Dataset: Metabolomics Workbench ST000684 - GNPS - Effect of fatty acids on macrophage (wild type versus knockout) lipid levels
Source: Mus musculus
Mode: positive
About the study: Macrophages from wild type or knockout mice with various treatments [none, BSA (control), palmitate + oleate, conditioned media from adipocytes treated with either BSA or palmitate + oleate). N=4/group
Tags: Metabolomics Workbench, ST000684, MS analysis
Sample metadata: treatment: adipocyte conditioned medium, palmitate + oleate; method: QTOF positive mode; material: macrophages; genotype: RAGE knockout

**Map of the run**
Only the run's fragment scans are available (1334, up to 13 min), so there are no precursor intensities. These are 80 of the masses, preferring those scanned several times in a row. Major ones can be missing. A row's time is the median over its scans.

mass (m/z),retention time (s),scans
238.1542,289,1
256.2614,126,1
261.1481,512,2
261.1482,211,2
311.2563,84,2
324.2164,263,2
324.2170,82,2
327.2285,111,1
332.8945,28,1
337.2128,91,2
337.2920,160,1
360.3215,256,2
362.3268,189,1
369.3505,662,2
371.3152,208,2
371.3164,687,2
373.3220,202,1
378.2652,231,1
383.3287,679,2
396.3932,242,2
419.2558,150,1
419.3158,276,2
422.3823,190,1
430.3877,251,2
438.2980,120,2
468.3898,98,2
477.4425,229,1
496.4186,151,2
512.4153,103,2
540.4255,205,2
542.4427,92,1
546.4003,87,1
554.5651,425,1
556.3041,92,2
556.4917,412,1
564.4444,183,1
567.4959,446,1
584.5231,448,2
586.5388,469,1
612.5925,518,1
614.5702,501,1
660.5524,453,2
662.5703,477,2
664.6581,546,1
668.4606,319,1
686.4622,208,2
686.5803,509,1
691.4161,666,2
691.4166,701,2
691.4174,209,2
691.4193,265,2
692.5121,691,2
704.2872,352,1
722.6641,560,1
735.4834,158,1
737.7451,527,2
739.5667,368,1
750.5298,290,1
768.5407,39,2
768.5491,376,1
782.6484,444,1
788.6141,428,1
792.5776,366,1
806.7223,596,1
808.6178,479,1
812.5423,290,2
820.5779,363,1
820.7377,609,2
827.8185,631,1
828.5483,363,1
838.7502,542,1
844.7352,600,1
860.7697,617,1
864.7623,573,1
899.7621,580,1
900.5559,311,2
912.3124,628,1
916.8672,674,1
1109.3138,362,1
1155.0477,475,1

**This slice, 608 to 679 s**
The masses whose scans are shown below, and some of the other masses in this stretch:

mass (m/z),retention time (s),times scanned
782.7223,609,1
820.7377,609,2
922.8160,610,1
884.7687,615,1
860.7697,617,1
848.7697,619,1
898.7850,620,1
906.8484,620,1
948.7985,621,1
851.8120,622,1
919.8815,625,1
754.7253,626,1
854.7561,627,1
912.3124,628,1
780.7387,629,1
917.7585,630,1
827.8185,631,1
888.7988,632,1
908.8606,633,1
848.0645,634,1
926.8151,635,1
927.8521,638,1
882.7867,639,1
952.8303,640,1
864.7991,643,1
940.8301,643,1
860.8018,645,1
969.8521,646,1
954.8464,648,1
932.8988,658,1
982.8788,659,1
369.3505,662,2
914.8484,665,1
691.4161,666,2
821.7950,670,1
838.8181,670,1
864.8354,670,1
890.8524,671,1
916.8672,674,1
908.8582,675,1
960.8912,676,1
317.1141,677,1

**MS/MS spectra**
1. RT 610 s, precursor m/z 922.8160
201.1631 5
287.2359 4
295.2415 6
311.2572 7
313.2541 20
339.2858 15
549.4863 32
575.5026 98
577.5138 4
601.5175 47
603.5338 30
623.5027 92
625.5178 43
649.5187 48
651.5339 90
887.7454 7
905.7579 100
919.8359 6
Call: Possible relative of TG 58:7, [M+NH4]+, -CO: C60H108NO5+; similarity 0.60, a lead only.

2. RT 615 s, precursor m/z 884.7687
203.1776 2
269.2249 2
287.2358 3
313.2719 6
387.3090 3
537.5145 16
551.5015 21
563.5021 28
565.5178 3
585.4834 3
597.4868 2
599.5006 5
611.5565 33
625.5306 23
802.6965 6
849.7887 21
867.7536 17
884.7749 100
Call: The ion is C56H102NO6+. Confidence 0.92.
Annotated peaks: 203.1776: C15H23+ | 269.2249: C20H29+ | 287.2358: C20H31O+ | 313.2719: C19H37O3+ | 387.3090: C22H43O5+ | 551.5015: C35H67O4+ | 563.5021: C36H67O4+ | 565.5178: C36H69O4+ | 585.4834: C38H65O4+ | 597.4868: C39H65O4+ | 599.5006: C39H67O4+ | 611.5565: C38H75O5+ | 802.6965: C51H94O6+• | 884.7749: C56H102NO6+ precursor

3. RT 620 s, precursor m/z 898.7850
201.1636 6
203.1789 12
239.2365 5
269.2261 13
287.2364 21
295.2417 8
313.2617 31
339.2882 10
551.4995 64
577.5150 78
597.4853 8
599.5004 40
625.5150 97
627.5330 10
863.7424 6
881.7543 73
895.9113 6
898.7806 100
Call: The ion is C57H104NO6+. Confidence 1.00. Likely class: Glycerolipids.
Annotated peaks: 201.1636: C15H21+ | 203.1789: C15H23+ | 239.2365: C16H31O+ | 269.2261: C20H29+ | 287.2364: C20H31O+ | 295.2417: C22H31+ | 339.2882: C21H39O3+ | 551.4995: C35H67O4+ | 577.5150: C37H69O4+ | 597.4853: C39H65O4+ | 599.5004: C39H67O4+ | 625.5150: C41H69O4+ | 627.5330: C41H71O4+ | 863.7424: C57H99O5+ (H2O + NH3 lost) | 881.7543: C57H101O6+ (NH3 lost) | 898.7806: C57H104NO6+ precursor

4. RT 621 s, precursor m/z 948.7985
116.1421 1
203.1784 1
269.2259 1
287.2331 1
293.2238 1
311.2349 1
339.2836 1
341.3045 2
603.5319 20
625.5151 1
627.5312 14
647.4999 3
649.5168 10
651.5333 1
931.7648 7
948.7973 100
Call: The ion is C61H106NO6+. Confidence 1.00. Likely class: Glycerolipids.
Annotated peaks: 203.1784: C15H23+ | 269.2259: C20H29+ | 311.2349: C22H31O+ | 341.3045: C21H41O3+ | 603.5319: C39H71O4+ | 625.5151: C41H69O4+ | 627.5312: C41H71O4+ | 647.4999: C43H67O4+ | 649.5168: C43H69O4+ | 948.7973: C61H106NO6+ precursor

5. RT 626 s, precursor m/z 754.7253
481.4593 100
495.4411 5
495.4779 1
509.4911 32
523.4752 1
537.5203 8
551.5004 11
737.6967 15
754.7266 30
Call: Best ion formula, uncertain: C47H96NO5+.
Annotated peaks: 481.4593: C31H61O3+ | 509.4911: C33H65O3+ | 537.5203: C35H69O3+ | 737.6967: C47H93O5+ (NH3 lost) | 754.7266: C47H96NO5+ precursor

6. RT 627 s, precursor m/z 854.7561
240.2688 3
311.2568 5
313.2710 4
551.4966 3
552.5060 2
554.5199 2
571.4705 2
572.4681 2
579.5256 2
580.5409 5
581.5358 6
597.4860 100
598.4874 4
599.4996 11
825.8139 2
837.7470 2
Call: Best ion formula, uncertain: C55H100NO5+. Confidence 0.70.
Annotated peaks: 311.2568: C19H35O3+ | 313.2710: C19H37O3+ | 597.4860: C39H65O4+ | 599.4996: C39H67O4+

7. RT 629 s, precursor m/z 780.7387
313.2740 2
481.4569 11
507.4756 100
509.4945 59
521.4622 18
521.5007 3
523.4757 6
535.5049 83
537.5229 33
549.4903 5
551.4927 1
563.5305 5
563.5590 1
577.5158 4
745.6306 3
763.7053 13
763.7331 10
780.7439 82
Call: Likely formula C49H94O5 ([M+NH4]+, ion C49H98NO5+). Confidence 0.95. Likely class: Glycerolipids.
Annotated peaks: 481.4569: C31H61O3+ | 507.4756: C33H63O3+ | 509.4945: C33H65O3+ | 535.5049: C35H67O3+ | 537.5229: C35H69O3+ | 780.7439: C49H98NO5+ precursor

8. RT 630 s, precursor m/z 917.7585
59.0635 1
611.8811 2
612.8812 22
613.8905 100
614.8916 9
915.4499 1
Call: Best ion formula, uncertain: C58H102NaO6+. Another ion of the same compound would help confirm this. Some main peaks are unassigned, so the spectrum may be mixed.

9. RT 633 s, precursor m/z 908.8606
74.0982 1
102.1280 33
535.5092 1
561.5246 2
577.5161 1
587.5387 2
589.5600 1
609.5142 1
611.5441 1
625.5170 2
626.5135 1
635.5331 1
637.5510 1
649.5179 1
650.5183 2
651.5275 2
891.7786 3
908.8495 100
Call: Best ion formula, uncertain: C57H114NO6+. Confidence 0.64.
Annotated peaks: 535.5092: C35H67O3+

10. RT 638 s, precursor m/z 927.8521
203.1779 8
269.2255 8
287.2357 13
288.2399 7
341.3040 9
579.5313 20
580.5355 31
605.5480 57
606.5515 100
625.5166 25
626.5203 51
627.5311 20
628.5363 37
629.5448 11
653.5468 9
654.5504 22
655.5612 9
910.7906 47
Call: Best ion formula, uncertain: C59H111N2O5+. Another ion of the same compound would help confirm this.

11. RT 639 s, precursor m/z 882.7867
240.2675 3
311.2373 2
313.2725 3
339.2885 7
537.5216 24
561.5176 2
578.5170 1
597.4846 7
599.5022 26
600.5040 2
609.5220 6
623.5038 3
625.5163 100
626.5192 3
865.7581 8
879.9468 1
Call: Best ion formula, uncertain: C57H104NO5+.
Annotated peaks: 339.2885: C21H39O3+ | 537.5216: C35H69O3+ | 597.4846: C39H65O4+ | 599.5022: C39H67O4+ | 609.5220: C41H69O3+ | 625.5163: C41H69O4+ | 865.7581: C57H101O5+ (NH3 lost)

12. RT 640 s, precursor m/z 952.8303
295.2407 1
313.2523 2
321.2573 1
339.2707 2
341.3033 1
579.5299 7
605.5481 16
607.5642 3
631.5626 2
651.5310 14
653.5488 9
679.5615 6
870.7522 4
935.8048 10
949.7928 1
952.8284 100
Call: The ion is C61H110NO6+. Confidence 0.99. Likely class: Glycerolipids.
Annotated peaks: 295.2407: C22H31+ | 313.2523: C22H33O+ | 341.3033: C21H41O3+ | 579.5299: C37H71O4+ | 605.5481: C39H73O4+ | 607.5642: C39H75O4+ | 631.5626: C41H75O4+ | 651.5310: C43H71O4+ | 653.5488: C43H73O4+ | 679.5615: C45H75O4+ | 870.7522: C55H100NO6+ (C6H10 lost) | 935.8048: C61H107O6+ (NH3 lost) | 952.8284: C61H110NO6+ precursor

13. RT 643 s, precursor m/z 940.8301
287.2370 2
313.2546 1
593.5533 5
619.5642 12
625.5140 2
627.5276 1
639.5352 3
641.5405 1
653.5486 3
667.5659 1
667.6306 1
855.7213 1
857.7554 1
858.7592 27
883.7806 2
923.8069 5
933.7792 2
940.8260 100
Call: Likely formula C60H106O6 ([M+NH4]+, ion C60H110NO6+). Confidence 0.97. Likely class: Glycerolipids.
Annotated peaks: 287.2370: C20H31O+ | 619.5642: C40H75O4+ | 625.5140: C41H69O4+ | 639.5352: C42H71O4+ | 653.5486: C43H73O4+ | 857.7554: C55H101O6+ (C5H9N lost) | 858.7592: C55H102O6+• | 923.8069: C60H107O6+ (NH3 lost) | 940.8260: C60H110NO6+ precursor

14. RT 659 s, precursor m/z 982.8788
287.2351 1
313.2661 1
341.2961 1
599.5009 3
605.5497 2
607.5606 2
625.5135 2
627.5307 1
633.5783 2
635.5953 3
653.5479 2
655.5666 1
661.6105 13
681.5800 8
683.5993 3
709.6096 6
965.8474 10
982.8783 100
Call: triacylglycerol; TG 60:5; C63H112O6; [M+NH4]+.
Annotated peaks: 287.2351: C20H31O+ | 599.5009: C39H67O4+ | 605.5497: C39H73O4+ | 607.5606: C39H75O4+ | 625.5135: C41H69O4+ | 627.5307: C41H71O4+ | 633.5783: C41H77O4+ | 635.5953: C41H79O4+ | 653.5479: C43H73O4+ | 655.5666: C43H75O4+ | 661.6105: C43H81O4+ | 681.5800: C45H77O4+ | 683.5993: C45H79O4+ | 709.6096: C47H81O4+ | 965.8474: C63H113O6+ (NH3 lost) | 982.8783: C63H116NO6+ precursor

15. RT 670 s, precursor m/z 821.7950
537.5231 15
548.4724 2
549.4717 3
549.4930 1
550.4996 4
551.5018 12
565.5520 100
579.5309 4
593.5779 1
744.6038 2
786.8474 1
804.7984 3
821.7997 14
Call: Best ion formula, uncertain: C53H105O5+.
Annotated peaks: 537.5231: C35H69O3+ | 551.5018: C35H67O4+ | 565.5520: C37H73O3+ | 579.5309: C37H71O4+ | 821.7997: C53H105O5+ precursor

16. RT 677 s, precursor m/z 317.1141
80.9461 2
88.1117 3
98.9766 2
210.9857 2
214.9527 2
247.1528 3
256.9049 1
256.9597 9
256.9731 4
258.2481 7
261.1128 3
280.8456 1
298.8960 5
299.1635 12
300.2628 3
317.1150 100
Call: Best ion formula, uncertain: C16H22KO4+. Another ion of the same compound would help confirm this.

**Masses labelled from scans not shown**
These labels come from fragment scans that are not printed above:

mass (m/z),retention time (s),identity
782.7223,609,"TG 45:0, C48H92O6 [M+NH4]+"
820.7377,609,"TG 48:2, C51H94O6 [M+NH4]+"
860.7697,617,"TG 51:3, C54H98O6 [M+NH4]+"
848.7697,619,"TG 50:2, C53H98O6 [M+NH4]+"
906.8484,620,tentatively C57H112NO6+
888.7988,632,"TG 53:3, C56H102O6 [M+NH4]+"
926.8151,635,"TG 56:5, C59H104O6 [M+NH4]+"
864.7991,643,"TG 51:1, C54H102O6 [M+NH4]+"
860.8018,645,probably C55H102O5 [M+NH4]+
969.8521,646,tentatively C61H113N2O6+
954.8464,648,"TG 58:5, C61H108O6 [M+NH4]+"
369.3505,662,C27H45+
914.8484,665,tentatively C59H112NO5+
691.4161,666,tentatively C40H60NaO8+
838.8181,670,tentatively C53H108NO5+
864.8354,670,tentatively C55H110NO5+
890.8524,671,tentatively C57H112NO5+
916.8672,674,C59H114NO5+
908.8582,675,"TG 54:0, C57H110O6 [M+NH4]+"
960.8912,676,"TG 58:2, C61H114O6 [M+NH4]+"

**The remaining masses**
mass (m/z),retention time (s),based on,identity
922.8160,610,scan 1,not assigned
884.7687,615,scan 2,C56H102NO6+
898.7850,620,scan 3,C57H104NO6+
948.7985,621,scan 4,C61H106NO6+
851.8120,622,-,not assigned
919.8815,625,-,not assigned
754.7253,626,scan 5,tentatively C47H96NO5+
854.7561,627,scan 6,tentatively C55H100NO5+
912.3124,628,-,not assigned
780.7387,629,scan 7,probably C49H94O5 [M+NH4]+
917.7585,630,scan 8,tentatively C58H102NaO6+ (the spectrum may be mixed)
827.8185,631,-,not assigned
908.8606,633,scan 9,tentatively C57H114NO6+
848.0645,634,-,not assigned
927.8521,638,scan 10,tentatively C59H111N2O5+
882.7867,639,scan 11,tentatively C57H104NO5+
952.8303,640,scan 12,C61H110NO6+
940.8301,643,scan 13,probably C60H106O6 [M+NH4]+
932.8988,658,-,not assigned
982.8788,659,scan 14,"TG 60:5, C63H112O6 [M+NH4]+"
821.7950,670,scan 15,tentatively C53H105O5+
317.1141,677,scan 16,tentatively C16H22KO4+